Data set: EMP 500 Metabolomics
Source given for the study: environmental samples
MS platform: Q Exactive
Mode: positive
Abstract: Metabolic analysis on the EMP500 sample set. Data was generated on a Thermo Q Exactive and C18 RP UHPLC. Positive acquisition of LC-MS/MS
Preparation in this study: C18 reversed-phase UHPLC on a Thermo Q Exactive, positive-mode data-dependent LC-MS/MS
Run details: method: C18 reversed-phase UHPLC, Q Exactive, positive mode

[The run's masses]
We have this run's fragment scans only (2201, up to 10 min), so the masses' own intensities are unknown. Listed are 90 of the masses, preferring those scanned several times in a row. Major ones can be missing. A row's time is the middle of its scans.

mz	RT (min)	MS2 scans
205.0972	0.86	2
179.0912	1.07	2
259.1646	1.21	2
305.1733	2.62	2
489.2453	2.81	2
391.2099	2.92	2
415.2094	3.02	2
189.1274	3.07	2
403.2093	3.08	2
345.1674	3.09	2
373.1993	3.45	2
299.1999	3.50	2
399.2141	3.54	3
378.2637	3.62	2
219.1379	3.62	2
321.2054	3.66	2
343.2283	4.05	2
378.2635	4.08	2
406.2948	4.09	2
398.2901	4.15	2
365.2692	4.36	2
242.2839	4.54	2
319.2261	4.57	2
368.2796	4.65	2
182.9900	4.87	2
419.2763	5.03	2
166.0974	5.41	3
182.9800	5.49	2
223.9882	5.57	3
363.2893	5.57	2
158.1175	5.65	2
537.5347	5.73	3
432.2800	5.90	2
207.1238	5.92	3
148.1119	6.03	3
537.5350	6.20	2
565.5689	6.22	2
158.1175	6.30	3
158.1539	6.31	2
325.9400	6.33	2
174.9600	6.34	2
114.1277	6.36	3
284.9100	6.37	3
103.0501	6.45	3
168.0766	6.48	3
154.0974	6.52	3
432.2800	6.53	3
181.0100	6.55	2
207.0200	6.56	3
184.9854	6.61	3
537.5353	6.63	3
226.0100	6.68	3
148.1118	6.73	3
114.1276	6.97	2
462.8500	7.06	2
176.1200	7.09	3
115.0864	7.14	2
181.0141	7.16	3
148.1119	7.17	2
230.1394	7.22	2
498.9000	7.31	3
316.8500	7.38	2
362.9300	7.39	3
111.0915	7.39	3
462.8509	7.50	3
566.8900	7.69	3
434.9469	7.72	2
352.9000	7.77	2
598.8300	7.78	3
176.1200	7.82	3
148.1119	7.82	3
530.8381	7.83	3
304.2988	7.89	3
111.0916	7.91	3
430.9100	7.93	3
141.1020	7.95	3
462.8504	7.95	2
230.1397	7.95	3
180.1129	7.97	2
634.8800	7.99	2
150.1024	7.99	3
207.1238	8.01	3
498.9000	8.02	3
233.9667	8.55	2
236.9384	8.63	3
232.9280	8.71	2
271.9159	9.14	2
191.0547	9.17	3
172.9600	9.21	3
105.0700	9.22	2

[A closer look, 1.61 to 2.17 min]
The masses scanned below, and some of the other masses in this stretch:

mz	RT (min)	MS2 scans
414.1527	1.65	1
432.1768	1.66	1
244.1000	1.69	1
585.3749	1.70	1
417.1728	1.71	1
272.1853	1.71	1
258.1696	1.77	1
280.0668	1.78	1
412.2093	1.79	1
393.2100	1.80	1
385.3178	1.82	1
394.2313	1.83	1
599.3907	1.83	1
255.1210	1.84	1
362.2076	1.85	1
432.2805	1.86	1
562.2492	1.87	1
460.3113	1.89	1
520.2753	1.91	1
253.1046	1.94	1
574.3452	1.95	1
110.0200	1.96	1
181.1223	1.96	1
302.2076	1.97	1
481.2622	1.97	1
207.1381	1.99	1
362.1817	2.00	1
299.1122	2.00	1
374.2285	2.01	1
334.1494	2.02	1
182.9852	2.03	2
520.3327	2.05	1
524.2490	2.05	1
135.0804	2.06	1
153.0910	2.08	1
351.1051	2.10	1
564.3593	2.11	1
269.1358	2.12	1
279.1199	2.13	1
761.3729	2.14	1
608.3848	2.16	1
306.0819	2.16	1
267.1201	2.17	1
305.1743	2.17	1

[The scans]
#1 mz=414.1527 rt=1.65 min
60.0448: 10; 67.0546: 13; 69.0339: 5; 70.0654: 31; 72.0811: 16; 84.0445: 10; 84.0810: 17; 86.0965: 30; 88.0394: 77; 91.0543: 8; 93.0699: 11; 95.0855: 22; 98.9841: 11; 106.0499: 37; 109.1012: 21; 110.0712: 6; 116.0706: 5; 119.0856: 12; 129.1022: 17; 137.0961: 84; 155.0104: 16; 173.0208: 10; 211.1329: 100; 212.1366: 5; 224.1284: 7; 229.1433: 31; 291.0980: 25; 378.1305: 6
Tentatively the lipid LPS 9:1;O (C15H28NO10P, [M+H]+).
Peaks: 378.1305: C15H25NO8P+ loss of 2 H2O; 291.0980: C12H20O6P+; 229.1433: C12H21O4+; 224.1284: C12H18NO3+; 211.1329: C12H19O3+; 173.0208: C3H10O6P+; 155.0104: C3H8O5P+; 137.0961: C9H13O+; 119.0856: C9H11+; 116.0706: C5H10NO2+; 109.1012: C8H13+; 106.0499: C3H8NO3+; 98.9841: H4O4P+; 95.0855: C7H11+; 93.0699: C7H9+; 91.0543: C7H7+; 88.0394: C3H6NO2+; 86.0965: C5H12N+; 84.0810: C5H10N+; 84.0445: C4H6NO+; 72.0811: C4H10N+; 70.0654: C4H8N+; 69.0339: C4H5O+; 67.0546: C5H7+; 60.0448: C2H6NO+

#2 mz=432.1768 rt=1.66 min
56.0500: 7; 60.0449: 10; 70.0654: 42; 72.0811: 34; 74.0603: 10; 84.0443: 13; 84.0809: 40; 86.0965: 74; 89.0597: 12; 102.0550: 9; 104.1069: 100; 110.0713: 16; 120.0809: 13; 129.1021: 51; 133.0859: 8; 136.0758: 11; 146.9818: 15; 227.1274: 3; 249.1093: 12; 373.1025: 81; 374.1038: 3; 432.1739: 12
Losses from the precursor: C3H9N to 373.1025. Fragments with one fitting formula: 136.0758 C8H10NO+, 133.0859 C6H13O3+, 120.0809 C8H10N+, 110.0713 C5H8N3+, 104.1069 C5H14NO+, 102.0550 C4H8NO2+, 89.0597 C4H9O2+, 86.0965 C5H12N+, 84.0809 C5H10N+, 84.0443 C4H6NO+, 74.0603 C3H8NO+, 72.0811 C4H10N+, 70.0654 C4H8N+, 60.0449 C2H6NO+, 56.0500 C3H6N+. Often a marker: 110.0713 (histidine immonium), 104.1069 (choline), 86.0965 (leucine or isoleucine immonium); isomers are possible. Ranked ion formulas (unconfirmed): C21H26N3O7+ 0.20.

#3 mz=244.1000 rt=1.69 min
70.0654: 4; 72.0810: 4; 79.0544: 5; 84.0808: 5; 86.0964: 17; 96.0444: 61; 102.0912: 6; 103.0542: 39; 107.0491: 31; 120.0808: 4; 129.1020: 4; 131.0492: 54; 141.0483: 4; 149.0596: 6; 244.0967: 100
Ranked ion formulas (unconfirmed): C11H18NO3S+ 0.72. If right, neutral C11H17NO3S, [M+H]+. Under C11H18NO3S+: assigned product ions: 149.0596 C9H9O2+, 131.0492 C9H7O+, 120.0808 C8H10N+, 107.0491 C7H7O+, 103.0542 C8H7+, 102.0912 C5H12NO+, 96.0444 C5H6NO+, 86.0964 C5H12N+, 84.0808 C5H10N+, 79.0544 C6H7+, 72.0810 C4H10N+, 70.0654 C4H8N+.

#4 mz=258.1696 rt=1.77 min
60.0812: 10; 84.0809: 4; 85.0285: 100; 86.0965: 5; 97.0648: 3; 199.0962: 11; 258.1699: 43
CAR 6:1, C13H23NO4, [M+H]+; acylcarnitine by its class-specific fragments. The chain is known only by its carbons and double bonds.
Peaks: 258.1699: C13H24NO4+ precursor; 199.0962: C10H15O4+ loss of C3H9N; 86.0965: C5H12N+; 85.0285: C4H5O2+; 60.0812: C3H10N+

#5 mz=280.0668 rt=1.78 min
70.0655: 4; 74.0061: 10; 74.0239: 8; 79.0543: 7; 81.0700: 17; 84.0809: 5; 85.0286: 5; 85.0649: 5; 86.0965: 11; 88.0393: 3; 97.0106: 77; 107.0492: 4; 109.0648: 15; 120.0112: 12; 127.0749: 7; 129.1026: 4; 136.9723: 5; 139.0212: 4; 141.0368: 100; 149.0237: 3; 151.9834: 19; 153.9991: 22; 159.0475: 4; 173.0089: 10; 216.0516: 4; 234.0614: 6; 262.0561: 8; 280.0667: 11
Ranked ion formulas (unconfirmed): C10H18NO4S2+ 0.90. If right, neutral C10H17NO4S2, [M+H]+. Under C10H18NO4S2+: assigned ions: 262.0561 C10H16NO3S2+, 234.0614 C9H16NO2S2+, 173.0089 C7H9OS2+, 159.0475 C7H11O2S+, 153.9991 C3H8NO2S2+, 151.9834 C3H6NO2S2+, 141.0368 C7H9OS+, 139.0212 C7H7OS+, 136.9723 C3H5O2S2+, 127.0749 C7H11O2+, 120.0112 C3H6NO2S+, 109.0648 C7H9O+, 97.0106 C5H5S+, 86.0965 C5H12N+, 85.0649 C5H9O+, 85.0286 C4H5O2+, 84.0809 C5H10N+, 81.0700 C6H9+, 79.0543 C6H7+, 74.0239 C2H4NO2+, 74.0061 C2H4NS+.

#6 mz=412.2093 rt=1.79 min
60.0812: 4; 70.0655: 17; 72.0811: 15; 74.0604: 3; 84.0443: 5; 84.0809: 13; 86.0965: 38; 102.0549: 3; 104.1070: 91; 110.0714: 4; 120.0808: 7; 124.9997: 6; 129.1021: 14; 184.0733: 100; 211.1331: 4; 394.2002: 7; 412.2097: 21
Likely formula C17H34NO8P ([M+H]+, ion C17H35NO8P+).
Peaks: 412.2097: C17H35NO8P+ precursor; 394.2002: C17H33NO7P+ loss of H2O; 184.0733: C5H15NO4P+; 124.9997: C2H6O4P+; 120.0808: C8H10N+; 104.1070: C5H14NO+; 86.0965: C5H12N+; 84.0809: C5H10N+; 84.0443: C4H6NO+; 72.0811: C4H10N+; 70.0655: C4H8N+; 60.0812: C3H10N+

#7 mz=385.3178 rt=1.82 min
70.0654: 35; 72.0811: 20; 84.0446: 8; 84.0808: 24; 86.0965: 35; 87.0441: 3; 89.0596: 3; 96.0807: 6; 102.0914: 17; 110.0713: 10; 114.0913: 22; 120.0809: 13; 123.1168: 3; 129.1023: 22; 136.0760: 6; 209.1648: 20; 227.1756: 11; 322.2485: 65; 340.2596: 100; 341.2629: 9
Losses from the precursor: C2H7N to 340.2596. Fragments with one fitting formula: 136.0760 C8H10NO+, 129.1023 C6H13N2O+, 120.0809 C8H10N+, 114.0913 C6H12NO+, 110.0713 C5H8N3+, 102.0914 C5H12NO+, 96.0807 C6H10N+, 86.0965 C5H12N+, 84.0808 C5H10N+, 84.0446 C4H6NO+, 72.0811 C4H10N+, 70.0654 C4H8N+. Often a marker: 86.0965 (leucine or isoleucine immonium), 84.0808 (lysine or pipecolate immonium), 70.0654 (proline immonium); isomers are possible. Ranked ion formulas (unconfirmed): C20H41N4O3+ 0.10.

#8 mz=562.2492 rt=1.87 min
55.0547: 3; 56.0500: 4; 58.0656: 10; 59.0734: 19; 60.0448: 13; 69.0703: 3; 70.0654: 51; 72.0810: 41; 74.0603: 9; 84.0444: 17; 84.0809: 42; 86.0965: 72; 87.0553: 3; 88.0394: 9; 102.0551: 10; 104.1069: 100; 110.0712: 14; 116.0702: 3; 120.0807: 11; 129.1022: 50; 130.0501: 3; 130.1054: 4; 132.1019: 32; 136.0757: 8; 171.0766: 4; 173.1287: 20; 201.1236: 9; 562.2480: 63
Fragments with one fitting formula: 173.1287 C8H17N2O2+, 136.0757 C8H10NO+, 132.1019 C6H14NO2+, 129.1022 C6H13N2O+, 120.0807 C8H10N+, 110.0712 C5H8N3+, 104.1069 C5H14NO+, 102.0551 C4H8NO2+, 88.0394 C3H6NO2+, 86.0965 C5H12N+, 84.0809 C5H10N+, 84.0444 C4H6NO+, 74.0603 C3H8NO+, 72.0810 C4H10N+, 70.0654 C4H8N+, 60.0448 C2H6NO+, 58.0656 C3H8N+. Often a marker: 104.1069 (choline), 86.0965 (leucine or isoleucine immonium), 84.0809 (lysine or pipecolate immonium); isomers are possible.

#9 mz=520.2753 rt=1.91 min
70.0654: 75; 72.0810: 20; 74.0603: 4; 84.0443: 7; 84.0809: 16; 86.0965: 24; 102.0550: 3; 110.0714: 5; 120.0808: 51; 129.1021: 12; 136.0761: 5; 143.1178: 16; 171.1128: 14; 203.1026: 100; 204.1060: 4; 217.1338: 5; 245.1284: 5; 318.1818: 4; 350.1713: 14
Likely formula C25H37N5O7 ([M+H]+, ion C25H38N5O7+). Class: Polypeptides.
Ranked candidates for C25H37N5O7 [M+H]+: CC(N)C(=O)NC(C(=O)NC(Cc1ccccc1)C(=O)N1CCCC1C(=O)NC(CO)C(=O)O)C(C)C (in silico), p=0.14; none of these, p=0.86
Peaks: 350.1713: C17H24N3O5+; 245.1284: C14H17N2O2+; 217.1338: C13H17N2O+; 203.1026: C8H15N2O4+; 171.1128: C8H15N2O2+; 143.1178: C7H15N2O+; 136.0761: C8H10NO+; 129.1021: C6H13N2O+; 120.0808: C8H10N+; 110.0714: C5H8N3+; 86.0965: C5H12N+; 84.0809: C5H10N+; 84.0443: C4H6NO+; 72.0810: C4H10N+; 70.0654: C4H8N+

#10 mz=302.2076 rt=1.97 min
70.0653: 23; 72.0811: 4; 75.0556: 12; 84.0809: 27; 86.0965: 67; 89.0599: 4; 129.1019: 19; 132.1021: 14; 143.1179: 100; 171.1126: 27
Likely formula C14H27N3O4 ([M+H]+, ion C14H28N3O4+).
Ranked candidates for C14H27N3O4 [M+H]+: Gly-Ile-Ile, CCC(C)C(NC(=O)C(NC(=O)CN)C(C)CC)C(=O)O, p=0.17; Gly-Leu-Ile, CCC(C)C(NC(=O)C(CC(C)C)NC(=O)CN)C(=O)O, p=0.05; Gly-Ile-Leu, CCC(C)C(NC(=O)CN)C(=O)NC(CC(C)C)C(=O)O, p=0.04; none of these, p=0.74
Peaks: 171.1126: C8H15N2O2+; 143.1179: C7H15N2O+; 132.1021: C6H14NO2+; 129.1019: C6H13N2O+; 86.0965: C5H12N+; 84.0809: C5H10N+; 75.0556: C2H7N2O+; 72.0811: C4H10N+; 70.0653: C4H8N+

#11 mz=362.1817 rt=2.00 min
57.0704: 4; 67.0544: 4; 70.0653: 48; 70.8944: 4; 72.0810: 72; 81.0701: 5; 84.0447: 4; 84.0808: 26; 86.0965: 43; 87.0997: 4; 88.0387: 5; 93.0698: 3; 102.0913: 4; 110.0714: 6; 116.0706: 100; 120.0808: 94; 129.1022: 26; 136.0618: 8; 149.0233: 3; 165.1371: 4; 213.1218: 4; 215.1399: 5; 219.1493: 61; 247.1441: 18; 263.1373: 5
Tentative composition C17H24N5O4+. This ion alone may not settle the call.
Peaks: 247.1441: C14H19N2O2+; 219.1493: C13H19N2O+; 215.1399: C10H19N2O3+; 136.0618: C5H6N5+; 129.1022: C6H13N2O+; 120.0808: C8H10N+; 116.0706: C5H10NO2+; 110.0714: C5H8N3+; 88.0387: C3H6NO2+; 86.0965: C5H12N+; 84.0808: C5H10N+; 84.0447: C4H6NO+; 81.0701: C6H9+; 72.0810: C4H10N+; 70.0653: C4H8N+; 57.0704: C4H9+

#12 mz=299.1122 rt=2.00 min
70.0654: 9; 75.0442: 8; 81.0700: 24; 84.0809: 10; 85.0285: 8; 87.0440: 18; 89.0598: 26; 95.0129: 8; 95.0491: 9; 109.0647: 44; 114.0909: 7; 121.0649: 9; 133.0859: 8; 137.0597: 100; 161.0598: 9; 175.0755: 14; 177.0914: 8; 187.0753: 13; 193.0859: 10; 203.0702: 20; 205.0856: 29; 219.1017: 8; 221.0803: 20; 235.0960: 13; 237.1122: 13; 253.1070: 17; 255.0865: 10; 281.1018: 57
Composition C14H19O7+; not identified further.
Peaks: 281.1018: C14H17O6+ loss of H2O; 255.0865: C12H15O6+ loss of C2H4O; 253.1070: C13H17O5+ loss of CH2O2; 237.1122: C13H17O4+ loss of CH2O3; 235.0960: C13H15O4+ loss of CH2O2 + H2O; 221.0803: C12H13O4+ loss of C2H6O3; 219.1017: C13H15O3+ loss of CH4O4; 205.0856: C12H13O3+ loss of C2H6O4; 203.0702: C12H11O3+; 193.0859: C11H13O3+; 187.0753: C12H11O2+; 177.0914: C11H13O2+; 175.0755: C11H11O2+; 161.0598: C10H9O2+; 137.0597: C8H9O2+; 133.0859: C6H13O3+; 121.0649: C8H9O+; 109.0647: C7H9O+; 95.0491: C6H7O+; 95.0129: C5H3O2+; 89.0598: C4H9O2+; 87.0440: C4H7O2+; 85.0285: C4H5O2+; 81.0700: C6H9+; 75.0442: C3H7O2+

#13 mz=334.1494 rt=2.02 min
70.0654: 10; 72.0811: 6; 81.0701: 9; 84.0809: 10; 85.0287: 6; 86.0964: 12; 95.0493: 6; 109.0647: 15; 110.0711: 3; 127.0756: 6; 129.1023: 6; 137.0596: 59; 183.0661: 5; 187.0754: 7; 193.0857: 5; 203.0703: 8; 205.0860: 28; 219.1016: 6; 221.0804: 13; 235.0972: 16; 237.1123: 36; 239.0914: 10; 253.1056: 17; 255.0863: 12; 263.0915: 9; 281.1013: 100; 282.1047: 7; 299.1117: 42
Likely formula C14H20O8 ([M+NH4]+, ion C14H24NO8+).
Peaks: 299.1117: C14H19O7+ loss of H2O + NH3; 281.1013: C14H17O6+ loss of 2 H2O + NH3; 263.0915: C14H15O5+; 255.0863: C12H15O6+; 239.0914: C12H15O5+; 237.1123: C13H17O4+; 235.0972: C13H15O4+; 221.0804: C12H13O4+; 219.1016: C13H15O3+; 205.0860: C12H13O3+; 203.0703: C12H11O3+; 193.0857: C11H13O3+; 187.0754: C12H11O2+; 183.0661: C9H11O4+; 137.0596: C8H9O2+; 127.0756: C7H11O2+; 109.0647: C7H9O+; 95.0493: C6H7O+; 85.0287: C4H5O2+; 81.0701: C6H9+

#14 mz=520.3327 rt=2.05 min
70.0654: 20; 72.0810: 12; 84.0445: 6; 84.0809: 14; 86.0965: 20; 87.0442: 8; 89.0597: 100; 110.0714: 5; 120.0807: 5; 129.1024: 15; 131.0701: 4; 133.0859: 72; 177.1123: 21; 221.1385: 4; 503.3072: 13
Composition C22H50NO12+; not identified further. Class: Organooxygen compounds.
Peaks: 503.3072: C22H47O12+ loss of NH3; 177.1123: C8H17O4+; 133.0859: C6H13O3+; 89.0597: C4H9O2+; 87.0442: C4H7O2+

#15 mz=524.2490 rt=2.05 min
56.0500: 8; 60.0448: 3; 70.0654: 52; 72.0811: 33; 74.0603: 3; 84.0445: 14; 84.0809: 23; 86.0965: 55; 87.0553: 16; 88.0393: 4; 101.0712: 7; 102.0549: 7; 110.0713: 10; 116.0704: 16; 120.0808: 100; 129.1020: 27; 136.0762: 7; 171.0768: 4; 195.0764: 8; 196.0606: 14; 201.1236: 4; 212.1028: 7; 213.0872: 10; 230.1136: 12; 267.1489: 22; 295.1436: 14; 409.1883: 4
Likely formula C27H33N5O6 ([M+H]+, ion C27H34N5O6+). Class: Polypeptides.
Ranked candidates for C27H33N5O6 [M+H]+: NC(=O)CC(NC(=O)C(Cc1ccccc1)NC(=O)C(N)Cc1ccccc1)C(=O)N1CCCC1C(=O)O (in silico), p=0.19; none of these, p=0.81
Peaks: 295.1436: C18H19N2O2+; 267.1489: C17H19N2O+; 230.1136: C9H16N3O4+; 213.0872: C9H13N2O4+; 212.1028: C9H14N3O3+; 196.0606: C9H10NO4+; 195.0764: C9H11N2O3+; 136.0762: C8H10NO+; 129.1020: C6H13N2O+; 120.0808: C8H10N+; 116.0704: C5H10NO2+; 110.0713: C5H8N3+; 102.0549: C4H8NO2+; 101.0712: C4H9N2O+; 87.0553: C3H7N2O+; 86.0965: C5H12N+; 84.0809: C5H10N+; 84.0445: C4H6NO+; 72.0811: C4H10N+; 70.0654: C4H8N+; 56.0500: C3H6N+

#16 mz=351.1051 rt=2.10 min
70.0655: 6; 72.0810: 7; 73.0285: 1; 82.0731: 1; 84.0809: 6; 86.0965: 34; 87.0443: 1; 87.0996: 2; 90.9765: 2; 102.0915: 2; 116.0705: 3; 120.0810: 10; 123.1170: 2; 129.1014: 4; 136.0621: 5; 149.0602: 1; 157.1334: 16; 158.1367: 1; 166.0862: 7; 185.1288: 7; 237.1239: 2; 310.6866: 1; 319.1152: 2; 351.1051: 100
Fragments with one fitting formula: 157.1334 C8H17N2O+, 120.0810 C8H10N+, 116.0705 C5H10NO2+, 86.0965 C5H12N+, 84.0809 C5H10N+, 72.0810 C4H10N+, 70.0655 C4H8N+. Often a marker: 120.0810 (phenylalanine immonium), 86.0965 (leucine or isoleucine immonium), 84.0809 (lysine or pipecolate immonium); isomers are possible.

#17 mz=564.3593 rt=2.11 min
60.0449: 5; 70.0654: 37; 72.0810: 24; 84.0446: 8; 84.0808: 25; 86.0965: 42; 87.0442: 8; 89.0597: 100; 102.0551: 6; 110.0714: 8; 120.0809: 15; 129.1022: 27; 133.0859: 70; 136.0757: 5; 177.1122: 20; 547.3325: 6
Composition C24H54NO13+; not identified further. Class: Organooxygen compounds.
Peaks: 547.3325: C24H51O13+ loss of NH3; 177.1122: C8H17O4+; 133.0859: C6H13O3+; 89.0597: C4H9O2+; 87.0442: C4H7O2+

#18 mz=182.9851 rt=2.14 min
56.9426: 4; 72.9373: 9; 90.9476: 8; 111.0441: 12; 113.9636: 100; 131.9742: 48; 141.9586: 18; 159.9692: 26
Reads as inorganic or metal-containing ion.

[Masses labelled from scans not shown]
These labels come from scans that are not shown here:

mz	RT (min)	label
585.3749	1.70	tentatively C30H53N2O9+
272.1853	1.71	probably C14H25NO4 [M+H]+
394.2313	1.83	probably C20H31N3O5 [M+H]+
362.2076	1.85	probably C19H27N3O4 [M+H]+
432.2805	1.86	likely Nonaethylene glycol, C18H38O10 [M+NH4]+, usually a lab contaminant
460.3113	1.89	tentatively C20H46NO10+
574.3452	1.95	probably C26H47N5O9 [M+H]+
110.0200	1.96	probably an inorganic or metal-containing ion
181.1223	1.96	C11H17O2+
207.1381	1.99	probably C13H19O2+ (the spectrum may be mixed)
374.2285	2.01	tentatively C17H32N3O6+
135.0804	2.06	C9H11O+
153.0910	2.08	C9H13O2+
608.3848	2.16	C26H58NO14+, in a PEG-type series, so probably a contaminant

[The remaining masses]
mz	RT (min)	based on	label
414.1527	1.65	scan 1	tentatively LPS 9:1;O, C15H28NO10P [M+H]+
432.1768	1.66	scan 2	not assigned
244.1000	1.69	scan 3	not assigned
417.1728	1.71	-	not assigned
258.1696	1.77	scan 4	CAR 6:1, C13H23NO4 [M+H]+
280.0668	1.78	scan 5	not assigned
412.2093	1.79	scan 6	probably C17H34NO8P [M+H]+
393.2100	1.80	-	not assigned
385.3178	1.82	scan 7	not assigned
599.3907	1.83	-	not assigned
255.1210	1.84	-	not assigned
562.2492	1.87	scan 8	not assigned
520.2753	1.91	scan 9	probably C25H37N5O7 [M+H]+
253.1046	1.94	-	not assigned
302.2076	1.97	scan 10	probably C14H27N3O4 [M+H]+
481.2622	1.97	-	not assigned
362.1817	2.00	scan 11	tentatively C17H24N5O4+
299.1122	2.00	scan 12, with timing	probably [M+H-H2O]+ of the molecule that gives 334.1494 (C14H20O8)
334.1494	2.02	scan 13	probably C14H20O8 [M+NH4]+
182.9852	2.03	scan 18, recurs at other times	probably an inorganic or metal-containing ion (perhaps background, or a peak's tail)
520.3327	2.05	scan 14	C22H50NO12+, in a PEG-type series, so probably a contaminant
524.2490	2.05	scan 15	probably C27H33N5O6 [M+H]+
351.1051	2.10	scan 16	not assigned
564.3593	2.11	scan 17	C24H54NO13+, in a PEG-type series, so probably a contaminant
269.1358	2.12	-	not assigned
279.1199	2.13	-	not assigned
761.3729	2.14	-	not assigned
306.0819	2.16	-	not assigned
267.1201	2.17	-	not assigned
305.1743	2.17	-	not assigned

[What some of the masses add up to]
- At 2.02 min, 2 masses probably come from one molecule, C14H20O8: 334.1494 [M+NH4]+ and 299.1122 [M+H-H2O]+.